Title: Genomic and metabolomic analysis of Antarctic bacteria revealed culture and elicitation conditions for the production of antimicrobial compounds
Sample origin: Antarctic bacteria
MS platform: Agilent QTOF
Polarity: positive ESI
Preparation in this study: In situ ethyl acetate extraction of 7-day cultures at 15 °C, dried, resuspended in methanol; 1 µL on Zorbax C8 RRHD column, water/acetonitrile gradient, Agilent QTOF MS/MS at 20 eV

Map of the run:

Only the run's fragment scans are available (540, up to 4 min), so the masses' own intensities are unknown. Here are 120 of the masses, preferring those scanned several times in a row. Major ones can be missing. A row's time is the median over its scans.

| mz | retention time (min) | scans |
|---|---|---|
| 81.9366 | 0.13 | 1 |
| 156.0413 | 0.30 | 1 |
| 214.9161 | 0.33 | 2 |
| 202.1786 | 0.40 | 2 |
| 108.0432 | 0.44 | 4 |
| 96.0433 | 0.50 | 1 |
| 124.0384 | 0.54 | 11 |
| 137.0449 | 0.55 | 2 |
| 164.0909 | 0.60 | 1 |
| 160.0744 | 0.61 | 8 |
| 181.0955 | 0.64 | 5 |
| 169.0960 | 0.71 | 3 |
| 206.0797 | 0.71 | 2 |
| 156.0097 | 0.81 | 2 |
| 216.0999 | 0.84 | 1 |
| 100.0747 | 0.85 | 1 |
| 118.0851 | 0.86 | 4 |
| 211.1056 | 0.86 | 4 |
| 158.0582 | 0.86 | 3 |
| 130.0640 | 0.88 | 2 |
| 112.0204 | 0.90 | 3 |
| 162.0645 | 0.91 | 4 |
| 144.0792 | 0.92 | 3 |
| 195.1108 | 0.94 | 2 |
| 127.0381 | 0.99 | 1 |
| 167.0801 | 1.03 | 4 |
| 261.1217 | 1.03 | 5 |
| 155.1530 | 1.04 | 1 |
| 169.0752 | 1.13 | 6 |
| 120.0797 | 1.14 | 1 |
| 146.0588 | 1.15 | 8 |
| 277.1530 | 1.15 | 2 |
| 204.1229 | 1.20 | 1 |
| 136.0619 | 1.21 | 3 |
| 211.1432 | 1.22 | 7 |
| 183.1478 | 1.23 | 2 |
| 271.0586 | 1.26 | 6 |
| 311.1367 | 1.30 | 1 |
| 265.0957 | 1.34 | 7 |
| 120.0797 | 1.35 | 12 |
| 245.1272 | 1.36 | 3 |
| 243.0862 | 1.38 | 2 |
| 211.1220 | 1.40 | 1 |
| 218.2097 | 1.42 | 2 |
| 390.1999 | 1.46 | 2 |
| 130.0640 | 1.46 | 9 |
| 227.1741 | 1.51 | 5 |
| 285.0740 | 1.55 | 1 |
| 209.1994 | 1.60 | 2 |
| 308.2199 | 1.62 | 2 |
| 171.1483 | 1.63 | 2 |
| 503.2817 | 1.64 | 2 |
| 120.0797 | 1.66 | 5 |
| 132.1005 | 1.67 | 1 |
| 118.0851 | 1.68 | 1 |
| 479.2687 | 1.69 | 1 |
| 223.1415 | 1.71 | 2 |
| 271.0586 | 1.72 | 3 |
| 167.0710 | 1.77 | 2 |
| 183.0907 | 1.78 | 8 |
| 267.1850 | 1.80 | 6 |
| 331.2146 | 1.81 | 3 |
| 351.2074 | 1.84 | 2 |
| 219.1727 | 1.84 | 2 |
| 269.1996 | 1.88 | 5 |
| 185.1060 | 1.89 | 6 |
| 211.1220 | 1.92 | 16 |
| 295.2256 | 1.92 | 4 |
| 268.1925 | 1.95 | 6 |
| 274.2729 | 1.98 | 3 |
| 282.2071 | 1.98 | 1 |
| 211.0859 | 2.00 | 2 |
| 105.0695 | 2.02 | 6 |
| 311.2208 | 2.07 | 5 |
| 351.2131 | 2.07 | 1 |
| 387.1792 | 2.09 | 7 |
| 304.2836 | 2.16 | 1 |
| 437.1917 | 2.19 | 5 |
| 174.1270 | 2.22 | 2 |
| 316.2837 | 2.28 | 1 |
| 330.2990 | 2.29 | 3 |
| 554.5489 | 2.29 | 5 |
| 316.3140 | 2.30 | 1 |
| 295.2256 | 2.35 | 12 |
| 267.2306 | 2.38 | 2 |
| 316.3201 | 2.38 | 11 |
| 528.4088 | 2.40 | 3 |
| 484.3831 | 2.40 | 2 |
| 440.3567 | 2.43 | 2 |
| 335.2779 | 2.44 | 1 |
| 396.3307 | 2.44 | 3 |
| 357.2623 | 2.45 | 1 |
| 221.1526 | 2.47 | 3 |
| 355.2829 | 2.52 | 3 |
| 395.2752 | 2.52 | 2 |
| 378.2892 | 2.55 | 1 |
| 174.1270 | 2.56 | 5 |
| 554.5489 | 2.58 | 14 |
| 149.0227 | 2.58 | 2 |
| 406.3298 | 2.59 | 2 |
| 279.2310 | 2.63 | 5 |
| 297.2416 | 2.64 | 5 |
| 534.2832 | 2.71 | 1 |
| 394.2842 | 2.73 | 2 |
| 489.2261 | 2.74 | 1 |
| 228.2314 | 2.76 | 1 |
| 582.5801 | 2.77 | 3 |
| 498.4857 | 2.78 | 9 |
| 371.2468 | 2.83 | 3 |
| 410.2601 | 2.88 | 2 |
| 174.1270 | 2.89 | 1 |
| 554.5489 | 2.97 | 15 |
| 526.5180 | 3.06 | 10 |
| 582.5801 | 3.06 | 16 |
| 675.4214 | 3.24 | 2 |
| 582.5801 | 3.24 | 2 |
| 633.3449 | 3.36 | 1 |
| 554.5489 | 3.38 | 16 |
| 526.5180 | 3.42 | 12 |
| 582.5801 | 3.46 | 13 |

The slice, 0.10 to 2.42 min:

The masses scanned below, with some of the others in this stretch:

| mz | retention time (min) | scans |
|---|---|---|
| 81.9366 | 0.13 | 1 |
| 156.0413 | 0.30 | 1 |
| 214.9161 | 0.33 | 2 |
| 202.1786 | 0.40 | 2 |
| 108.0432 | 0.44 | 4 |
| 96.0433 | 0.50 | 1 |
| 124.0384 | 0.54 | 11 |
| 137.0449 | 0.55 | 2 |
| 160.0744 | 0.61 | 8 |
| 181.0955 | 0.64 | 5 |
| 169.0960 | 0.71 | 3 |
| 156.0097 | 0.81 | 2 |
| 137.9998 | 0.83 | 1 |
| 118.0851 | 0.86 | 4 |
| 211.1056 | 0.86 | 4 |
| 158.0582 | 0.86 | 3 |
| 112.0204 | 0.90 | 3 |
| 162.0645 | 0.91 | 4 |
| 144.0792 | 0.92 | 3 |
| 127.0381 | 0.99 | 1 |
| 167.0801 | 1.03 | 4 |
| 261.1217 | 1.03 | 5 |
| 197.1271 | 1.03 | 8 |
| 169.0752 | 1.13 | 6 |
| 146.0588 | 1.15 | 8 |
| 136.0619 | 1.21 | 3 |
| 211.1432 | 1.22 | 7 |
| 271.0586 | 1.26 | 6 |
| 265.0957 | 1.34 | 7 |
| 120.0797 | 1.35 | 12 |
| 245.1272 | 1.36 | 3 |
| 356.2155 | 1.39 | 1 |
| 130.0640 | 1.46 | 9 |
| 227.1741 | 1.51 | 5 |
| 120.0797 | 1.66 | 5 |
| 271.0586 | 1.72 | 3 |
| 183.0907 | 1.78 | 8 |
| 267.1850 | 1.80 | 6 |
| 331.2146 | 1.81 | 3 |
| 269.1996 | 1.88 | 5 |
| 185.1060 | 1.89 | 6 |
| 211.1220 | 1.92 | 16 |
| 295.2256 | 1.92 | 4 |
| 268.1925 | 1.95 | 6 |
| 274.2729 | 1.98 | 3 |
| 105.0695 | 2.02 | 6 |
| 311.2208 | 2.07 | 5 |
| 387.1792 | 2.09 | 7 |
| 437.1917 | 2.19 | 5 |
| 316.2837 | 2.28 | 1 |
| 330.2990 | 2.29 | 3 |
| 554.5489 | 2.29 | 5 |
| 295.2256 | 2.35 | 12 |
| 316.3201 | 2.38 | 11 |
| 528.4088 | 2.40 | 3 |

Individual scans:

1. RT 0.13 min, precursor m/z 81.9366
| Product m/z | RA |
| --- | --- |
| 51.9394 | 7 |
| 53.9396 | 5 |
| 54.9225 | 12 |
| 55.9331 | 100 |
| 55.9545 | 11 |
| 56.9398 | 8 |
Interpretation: Likely inorganic or metal-containing ion. Estimated probability 0.80.

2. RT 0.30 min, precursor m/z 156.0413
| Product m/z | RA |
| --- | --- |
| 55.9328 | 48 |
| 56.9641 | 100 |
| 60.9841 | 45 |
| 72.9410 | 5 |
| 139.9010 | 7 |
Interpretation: Best ion formula, uncertain: C5H11KNO2+. This ion alone may not settle the call. Some main peaks are unassigned, so the spectrum may be mixed.

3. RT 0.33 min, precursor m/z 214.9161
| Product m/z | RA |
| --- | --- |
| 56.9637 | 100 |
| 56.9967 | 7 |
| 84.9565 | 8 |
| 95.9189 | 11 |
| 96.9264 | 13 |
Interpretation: Likely inorganic or metal-containing ion. Estimated probability 0.80.

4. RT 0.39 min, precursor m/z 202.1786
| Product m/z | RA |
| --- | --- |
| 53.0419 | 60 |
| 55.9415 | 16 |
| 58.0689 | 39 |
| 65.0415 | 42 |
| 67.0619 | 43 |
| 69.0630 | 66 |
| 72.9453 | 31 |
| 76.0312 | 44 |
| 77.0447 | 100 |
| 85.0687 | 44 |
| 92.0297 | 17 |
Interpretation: Best ion formula, uncertain: C11H24NO2+. A better scan would help confirm this. Some main peaks are unassigned, so the spectrum may be mixed.

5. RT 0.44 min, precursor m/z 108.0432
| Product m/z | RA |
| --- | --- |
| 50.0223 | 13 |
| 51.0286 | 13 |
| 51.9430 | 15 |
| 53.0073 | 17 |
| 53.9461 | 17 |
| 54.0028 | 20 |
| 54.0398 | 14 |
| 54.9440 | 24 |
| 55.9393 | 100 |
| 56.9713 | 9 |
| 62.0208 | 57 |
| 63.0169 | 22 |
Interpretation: Best ion formula, uncertain: C6H6NO+. A better scan would help confirm this. Some main peaks are unassigned, so the spectrum may be mixed.

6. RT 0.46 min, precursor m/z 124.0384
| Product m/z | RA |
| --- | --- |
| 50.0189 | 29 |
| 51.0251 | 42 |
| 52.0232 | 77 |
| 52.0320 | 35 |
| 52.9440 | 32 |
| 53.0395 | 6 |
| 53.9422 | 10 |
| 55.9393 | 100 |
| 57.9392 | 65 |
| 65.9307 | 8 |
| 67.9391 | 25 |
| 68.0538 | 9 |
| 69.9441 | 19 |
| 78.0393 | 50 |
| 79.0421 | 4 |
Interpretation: The ion is C6H6NO2+. A better scan would help confirm this. Some main peaks are unassigned, so the spectrum may be mixed.

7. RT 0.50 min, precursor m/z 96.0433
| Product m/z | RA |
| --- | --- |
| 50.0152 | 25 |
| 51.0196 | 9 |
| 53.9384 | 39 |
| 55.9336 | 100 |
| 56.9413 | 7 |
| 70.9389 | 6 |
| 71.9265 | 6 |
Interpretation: Best ion formula, uncertain: C5H6NO+. A better scan would help confirm this. Some main peaks are unassigned, so the spectrum may be mixed.

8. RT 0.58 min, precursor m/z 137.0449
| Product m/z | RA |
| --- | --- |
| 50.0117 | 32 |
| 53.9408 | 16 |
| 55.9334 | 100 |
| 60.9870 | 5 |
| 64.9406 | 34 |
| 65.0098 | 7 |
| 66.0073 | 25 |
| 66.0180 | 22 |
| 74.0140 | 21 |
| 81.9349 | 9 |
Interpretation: The ion is C5H5N4O+. A better scan would help confirm this. Some main peaks are unassigned, so the spectrum may be mixed.

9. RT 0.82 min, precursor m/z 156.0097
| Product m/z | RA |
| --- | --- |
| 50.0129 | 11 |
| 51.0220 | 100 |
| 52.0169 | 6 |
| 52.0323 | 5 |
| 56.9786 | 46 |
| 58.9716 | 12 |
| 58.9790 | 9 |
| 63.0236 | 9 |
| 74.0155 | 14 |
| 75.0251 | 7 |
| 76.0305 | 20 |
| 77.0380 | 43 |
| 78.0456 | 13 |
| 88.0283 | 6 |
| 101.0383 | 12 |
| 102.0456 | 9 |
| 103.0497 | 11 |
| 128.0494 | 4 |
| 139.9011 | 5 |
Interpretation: Best ion formula, uncertain: C6H6NO2S+. A better scan would help confirm this. Estimated probability 0.71.
Peak assignments: 77.0380 C6H5+ | 63.0236 C5H3+ | 56.9786 C2HS+ | 52.0169 C3H2N+ | 51.0220 C4H3+

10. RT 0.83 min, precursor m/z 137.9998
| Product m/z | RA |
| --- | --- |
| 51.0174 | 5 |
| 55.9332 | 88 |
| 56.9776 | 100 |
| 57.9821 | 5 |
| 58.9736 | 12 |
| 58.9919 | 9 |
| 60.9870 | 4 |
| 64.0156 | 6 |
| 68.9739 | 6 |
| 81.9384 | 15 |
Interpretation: Best ion formula, uncertain: C6H4NOS+. A better scan would help confirm this. Some main peaks are unassigned, so the spectrum may be mixed.

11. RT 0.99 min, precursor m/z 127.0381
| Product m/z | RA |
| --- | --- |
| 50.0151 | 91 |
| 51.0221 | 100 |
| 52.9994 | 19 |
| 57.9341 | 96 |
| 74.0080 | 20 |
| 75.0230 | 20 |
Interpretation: The ion is C6H7O3+. Estimated probability 0.99.
Peak assignments: 51.0221 C4H3+

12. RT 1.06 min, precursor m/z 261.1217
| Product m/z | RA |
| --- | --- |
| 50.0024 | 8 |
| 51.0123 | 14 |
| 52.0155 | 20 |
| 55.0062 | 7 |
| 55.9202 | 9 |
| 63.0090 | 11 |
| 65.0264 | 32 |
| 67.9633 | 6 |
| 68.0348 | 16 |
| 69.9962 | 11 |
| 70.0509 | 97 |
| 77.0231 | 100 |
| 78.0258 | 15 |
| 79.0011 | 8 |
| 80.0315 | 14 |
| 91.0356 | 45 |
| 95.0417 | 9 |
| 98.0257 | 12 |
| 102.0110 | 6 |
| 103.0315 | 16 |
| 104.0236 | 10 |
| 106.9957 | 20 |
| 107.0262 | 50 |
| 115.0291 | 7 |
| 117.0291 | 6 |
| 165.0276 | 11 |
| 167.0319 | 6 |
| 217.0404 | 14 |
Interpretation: The ion is C14H17N2O3+. A better scan would help confirm this. Estimated probability 0.98.
Peak assignments: 165.0276 C7H5N2O3+ | 117.0291 C3H5N2O3+ | 77.0231 C2H5O3+ | 63.0090 CH3O3+ | 50.0024 C3N+

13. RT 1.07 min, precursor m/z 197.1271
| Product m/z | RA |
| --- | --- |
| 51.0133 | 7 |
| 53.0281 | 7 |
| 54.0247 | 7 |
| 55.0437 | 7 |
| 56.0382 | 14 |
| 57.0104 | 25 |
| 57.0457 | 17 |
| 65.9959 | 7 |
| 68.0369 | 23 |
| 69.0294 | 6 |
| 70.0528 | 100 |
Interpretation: Best ion formula, uncertain: C10H17N2O2+. Estimated probability 0.80. Likely class: Carboxylic acids and derivatives. A better scan would help confirm this.
Possible structures for C10H16N2O2 [M+H]+ (probability): 2-(pyrrolidine-1-carbonyl)pyrrolidine-1-carbaldehyde, O=CN1CCCC1C(=O)N1CCCC1 (12%) | not listed (88%)
Peak assignments: 65.9959 C3NO+ | 57.0457 C2H5N2+

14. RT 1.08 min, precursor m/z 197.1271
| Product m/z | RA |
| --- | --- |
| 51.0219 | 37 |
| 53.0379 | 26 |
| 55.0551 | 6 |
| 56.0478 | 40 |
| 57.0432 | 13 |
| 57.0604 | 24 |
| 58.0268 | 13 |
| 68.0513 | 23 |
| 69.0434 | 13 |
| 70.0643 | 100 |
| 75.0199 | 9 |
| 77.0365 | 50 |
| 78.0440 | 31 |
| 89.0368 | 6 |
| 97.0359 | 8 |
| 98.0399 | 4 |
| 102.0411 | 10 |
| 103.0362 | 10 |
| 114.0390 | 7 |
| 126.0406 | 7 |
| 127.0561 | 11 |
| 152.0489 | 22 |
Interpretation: Ion C10H17N2O2+, likely [M+H]+ of C10H16N2O2; structure open. A better scan would help confirm this. Estimated probability 0.77.
Peak assignments: 89.0368 C7H5+ | 70.0643 C4H8N+ | 69.0434 C3H5N2+ | 57.0432 C2H5N2+ | 56.0478 C3H6N+ | 55.0551 C4H7+ | 53.0379 C4H5+ | 51.0219 C4H3+

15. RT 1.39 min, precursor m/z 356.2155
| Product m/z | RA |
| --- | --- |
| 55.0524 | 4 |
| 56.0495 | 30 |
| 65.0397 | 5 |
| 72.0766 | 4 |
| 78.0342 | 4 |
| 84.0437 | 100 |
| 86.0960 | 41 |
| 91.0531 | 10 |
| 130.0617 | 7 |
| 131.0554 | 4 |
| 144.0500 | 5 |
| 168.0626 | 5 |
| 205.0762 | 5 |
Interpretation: Low-mass fragments fit 86.0960 C5H12N+, 56.0495 C3H6N+. Possible markers: 86.0960 (leucine or isoleucine immonium). Ranked ion formulas (unconfirmed): C17H30N3O5+ 0.16. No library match.

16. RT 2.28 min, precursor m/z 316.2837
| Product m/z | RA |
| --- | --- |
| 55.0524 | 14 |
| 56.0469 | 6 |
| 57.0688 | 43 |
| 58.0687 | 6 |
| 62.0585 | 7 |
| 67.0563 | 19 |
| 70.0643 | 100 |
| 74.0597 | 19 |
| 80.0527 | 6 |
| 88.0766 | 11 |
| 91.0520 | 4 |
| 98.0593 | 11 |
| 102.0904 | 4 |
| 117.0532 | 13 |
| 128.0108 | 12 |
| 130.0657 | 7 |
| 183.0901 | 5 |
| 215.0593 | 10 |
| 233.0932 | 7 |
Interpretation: Best ion formula, uncertain: C18H38NO3+. Estimated probability 0.57.
Possible structures for C18H37NO3 [M+H]+ (probability): CCCCCCCCCCCCCCNC(C(=O)O)C(C)O (13%) | 2-[2-hydroxyethyl(tetradecyl)amino]acetic acid, CCCCCCCCCCCCCCN(CCO)CC(=O)O (8%) | not listed (79%)
Peak assignments: 117.0532 C5H9O3+ | 102.0904 C5H12NO+ | 98.0593 C5H8NO+ | 88.0766 C4H10NO+ | 74.0597 C3H8NO+ | 70.0643 C4H8N+ | 62.0585 C2H8NO+ | 57.0688 C4H9+ | 55.0524 C4H7+

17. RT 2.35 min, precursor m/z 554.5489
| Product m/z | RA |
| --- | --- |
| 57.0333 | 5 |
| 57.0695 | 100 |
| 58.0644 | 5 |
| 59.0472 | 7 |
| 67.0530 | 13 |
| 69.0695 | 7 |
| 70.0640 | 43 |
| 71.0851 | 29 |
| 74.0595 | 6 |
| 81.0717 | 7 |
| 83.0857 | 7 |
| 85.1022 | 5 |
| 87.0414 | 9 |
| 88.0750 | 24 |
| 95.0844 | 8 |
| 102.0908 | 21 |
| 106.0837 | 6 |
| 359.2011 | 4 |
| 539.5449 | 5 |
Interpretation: Best ion formula, uncertain: C35H72NO3+. Estimated probability 0.88.
Peak assignments: 95.0844 C7H11+ | 85.1022 C6H13+ | 83.0857 C6H11+ | 71.0851 C5H11+ | 69.0695 C5H9+ | 67.0530 C5H7+ | 57.0695 C4H9+ | 57.0333 C3H5O+

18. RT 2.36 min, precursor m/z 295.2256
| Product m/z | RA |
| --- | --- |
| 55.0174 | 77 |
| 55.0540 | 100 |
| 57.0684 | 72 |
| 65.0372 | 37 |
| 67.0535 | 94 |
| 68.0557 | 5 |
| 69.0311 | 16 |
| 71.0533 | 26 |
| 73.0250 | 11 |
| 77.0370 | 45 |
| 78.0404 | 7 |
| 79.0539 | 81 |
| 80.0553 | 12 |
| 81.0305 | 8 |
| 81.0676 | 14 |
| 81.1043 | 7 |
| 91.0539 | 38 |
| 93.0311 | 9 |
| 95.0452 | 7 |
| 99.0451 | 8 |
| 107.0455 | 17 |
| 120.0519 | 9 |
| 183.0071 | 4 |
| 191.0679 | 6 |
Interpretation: Ion C18H31O3+, likely [M+H]+ of C18H30O3; structure open. Estimated probability 0.83.
Peak assignments: 99.0451 C5H7O2+ | 91.0539 C7H7+ | 79.0539 C6H7+ | 77.0370 C6H5+ | 67.0535 C5H7+ | 65.0372 C5H5+ | 57.0684 C4H9+ | 55.0540 C4H7+ | 55.0174 C3H3O+

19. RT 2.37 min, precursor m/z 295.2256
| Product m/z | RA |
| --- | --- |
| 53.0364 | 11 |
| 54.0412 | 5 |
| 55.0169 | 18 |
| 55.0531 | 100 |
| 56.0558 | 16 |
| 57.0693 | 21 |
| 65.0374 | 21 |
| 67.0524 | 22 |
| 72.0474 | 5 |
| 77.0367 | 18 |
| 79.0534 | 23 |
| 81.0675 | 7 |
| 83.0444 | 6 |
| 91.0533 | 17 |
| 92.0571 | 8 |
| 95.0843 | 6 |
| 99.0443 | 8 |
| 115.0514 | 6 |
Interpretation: Ion C18H31O3+, likely [M+H]+ of C18H30O3; structure open. Estimated probability 0.85.
Peak assignments: 99.0443 C5H7O2+ | 95.0843 C7H11+ | 91.0533 C7H7+ | 79.0534 C6H7+ | 77.0367 C6H5+ | 67.0524 C5H7+ | 65.0374 C5H5+ | 57.0693 C4H9+ | 55.0531 C4H7+ | 55.0169 C3H3O+

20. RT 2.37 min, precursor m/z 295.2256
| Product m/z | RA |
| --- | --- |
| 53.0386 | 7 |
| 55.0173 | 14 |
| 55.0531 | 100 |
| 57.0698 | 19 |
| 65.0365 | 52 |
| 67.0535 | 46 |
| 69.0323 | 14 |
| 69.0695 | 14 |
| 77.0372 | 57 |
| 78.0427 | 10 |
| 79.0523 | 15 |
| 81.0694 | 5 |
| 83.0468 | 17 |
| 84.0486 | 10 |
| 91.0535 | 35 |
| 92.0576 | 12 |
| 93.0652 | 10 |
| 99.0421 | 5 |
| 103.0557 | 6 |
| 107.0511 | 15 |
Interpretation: Ion C18H31O3+, likely [M+H]+ of C18H30O3; structure open. Estimated probability 0.84.
Peak assignments: 99.0421 C5H7O2+ | 91.0535 C7H7+ | 81.0694 C6H9+ | 77.0372 C6H5+ | 69.0695 C5H9+ | 69.0323 C4H5O+ | 67.0535 C5H7+ | 57.0698 C4H9+ | 55.0531 C4H7+ | 55.0173 C3H3O+ | 53.0386 C4H5+

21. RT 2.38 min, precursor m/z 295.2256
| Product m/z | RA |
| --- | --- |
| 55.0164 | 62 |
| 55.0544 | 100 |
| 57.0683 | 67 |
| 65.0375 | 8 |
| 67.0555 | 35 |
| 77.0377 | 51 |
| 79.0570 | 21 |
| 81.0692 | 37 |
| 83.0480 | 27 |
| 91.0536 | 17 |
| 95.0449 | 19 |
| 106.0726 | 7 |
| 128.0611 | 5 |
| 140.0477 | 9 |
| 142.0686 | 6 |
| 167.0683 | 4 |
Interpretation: Ion C18H31O3+, likely [M+H]+ of C18H30O3; structure open. Estimated probability 0.82.
Peak assignments: 167.0683 C9H11O3+ | 91.0536 C7H7+ | 83.0480 C5H7O+ | 81.0692 C6H9+ | 77.0377 C6H5+ | 67.0555 C5H7+ | 65.0375 C5H5+ | 57.0683 C4H9+ | 55.0544 C4H7+ | 55.0164 C3H3O+

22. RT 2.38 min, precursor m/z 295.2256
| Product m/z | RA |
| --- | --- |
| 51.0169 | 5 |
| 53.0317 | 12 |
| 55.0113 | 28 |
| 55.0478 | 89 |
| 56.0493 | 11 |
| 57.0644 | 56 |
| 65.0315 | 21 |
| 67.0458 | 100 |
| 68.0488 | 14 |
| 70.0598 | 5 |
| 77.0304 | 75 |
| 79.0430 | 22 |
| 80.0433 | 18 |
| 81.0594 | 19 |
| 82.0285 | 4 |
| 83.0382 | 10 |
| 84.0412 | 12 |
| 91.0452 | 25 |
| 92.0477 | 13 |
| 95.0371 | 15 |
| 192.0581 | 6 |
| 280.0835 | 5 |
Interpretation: Best ion formula, uncertain: C18H31O3+. A better scan would help confirm this. Some main peaks are unassigned, so the spectrum may be mixed.

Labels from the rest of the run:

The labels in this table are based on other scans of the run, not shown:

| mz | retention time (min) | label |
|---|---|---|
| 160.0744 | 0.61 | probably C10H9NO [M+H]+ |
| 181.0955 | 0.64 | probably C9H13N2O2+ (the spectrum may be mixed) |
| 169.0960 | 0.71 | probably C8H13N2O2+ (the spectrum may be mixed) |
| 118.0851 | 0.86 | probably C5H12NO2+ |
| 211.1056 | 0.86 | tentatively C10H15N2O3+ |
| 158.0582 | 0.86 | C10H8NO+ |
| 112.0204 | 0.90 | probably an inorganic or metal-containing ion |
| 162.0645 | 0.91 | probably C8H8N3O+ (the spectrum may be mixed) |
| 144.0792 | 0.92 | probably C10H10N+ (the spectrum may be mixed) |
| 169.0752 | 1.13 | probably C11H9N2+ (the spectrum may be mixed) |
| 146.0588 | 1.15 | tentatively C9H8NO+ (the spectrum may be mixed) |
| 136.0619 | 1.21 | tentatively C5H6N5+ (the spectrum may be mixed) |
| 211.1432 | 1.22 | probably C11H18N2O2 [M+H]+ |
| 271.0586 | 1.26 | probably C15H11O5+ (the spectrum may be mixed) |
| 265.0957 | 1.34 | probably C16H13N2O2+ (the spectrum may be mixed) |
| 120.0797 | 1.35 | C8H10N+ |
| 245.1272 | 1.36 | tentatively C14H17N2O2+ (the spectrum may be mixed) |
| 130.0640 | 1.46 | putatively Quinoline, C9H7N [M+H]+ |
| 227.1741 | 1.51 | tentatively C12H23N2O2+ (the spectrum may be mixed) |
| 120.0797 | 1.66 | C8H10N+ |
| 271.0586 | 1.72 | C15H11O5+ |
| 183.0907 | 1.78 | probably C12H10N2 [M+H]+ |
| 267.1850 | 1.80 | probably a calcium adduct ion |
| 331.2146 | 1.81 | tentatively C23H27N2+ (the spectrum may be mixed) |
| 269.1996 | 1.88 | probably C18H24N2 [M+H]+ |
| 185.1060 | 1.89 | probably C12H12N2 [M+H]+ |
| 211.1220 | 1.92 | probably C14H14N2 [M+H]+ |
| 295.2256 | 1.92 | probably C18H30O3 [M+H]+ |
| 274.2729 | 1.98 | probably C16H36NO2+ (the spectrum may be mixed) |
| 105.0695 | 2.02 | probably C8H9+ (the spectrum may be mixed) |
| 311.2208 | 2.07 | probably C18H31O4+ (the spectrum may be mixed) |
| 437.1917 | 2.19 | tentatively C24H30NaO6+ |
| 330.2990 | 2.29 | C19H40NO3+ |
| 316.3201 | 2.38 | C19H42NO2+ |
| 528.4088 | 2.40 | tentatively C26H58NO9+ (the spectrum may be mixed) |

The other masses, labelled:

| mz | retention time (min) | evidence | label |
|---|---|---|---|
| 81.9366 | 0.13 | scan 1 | probably an inorganic or metal-containing ion |
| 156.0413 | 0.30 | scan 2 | tentatively C5H11KNO2+ (the spectrum may be mixed) |
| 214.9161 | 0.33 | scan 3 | probably an inorganic or metal-containing ion |
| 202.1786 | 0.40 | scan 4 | tentatively C11H24NO2+ (the spectrum may be mixed) |
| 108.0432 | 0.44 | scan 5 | tentatively C6H6NO+ (the spectrum may be mixed) |
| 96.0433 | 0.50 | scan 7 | tentatively C5H6NO+ (the spectrum may be mixed) |
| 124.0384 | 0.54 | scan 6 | probably C6H6NO2+ (the spectrum may be mixed) |
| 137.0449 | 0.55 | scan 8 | probably C5H5N4O+ (the spectrum may be mixed) |
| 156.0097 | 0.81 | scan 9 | tentatively C6H6NO2S+ |
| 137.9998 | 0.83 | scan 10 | tentatively C6H4NOS+ (the spectrum may be mixed) |
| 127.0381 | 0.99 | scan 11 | C6H7O3+ |
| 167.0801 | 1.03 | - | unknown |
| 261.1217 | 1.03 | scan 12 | probably C14H17N2O3+ |
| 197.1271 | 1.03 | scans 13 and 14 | probably C10H16N2O2 [M+H]+ |
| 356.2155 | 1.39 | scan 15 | unknown |
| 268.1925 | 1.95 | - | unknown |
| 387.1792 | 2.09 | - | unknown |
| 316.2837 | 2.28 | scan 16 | tentatively C18H38NO3+ |
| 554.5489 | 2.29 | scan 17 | tentatively C35H72NO3+ |
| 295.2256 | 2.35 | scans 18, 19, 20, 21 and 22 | probably C18H30O3 [M+H]+ |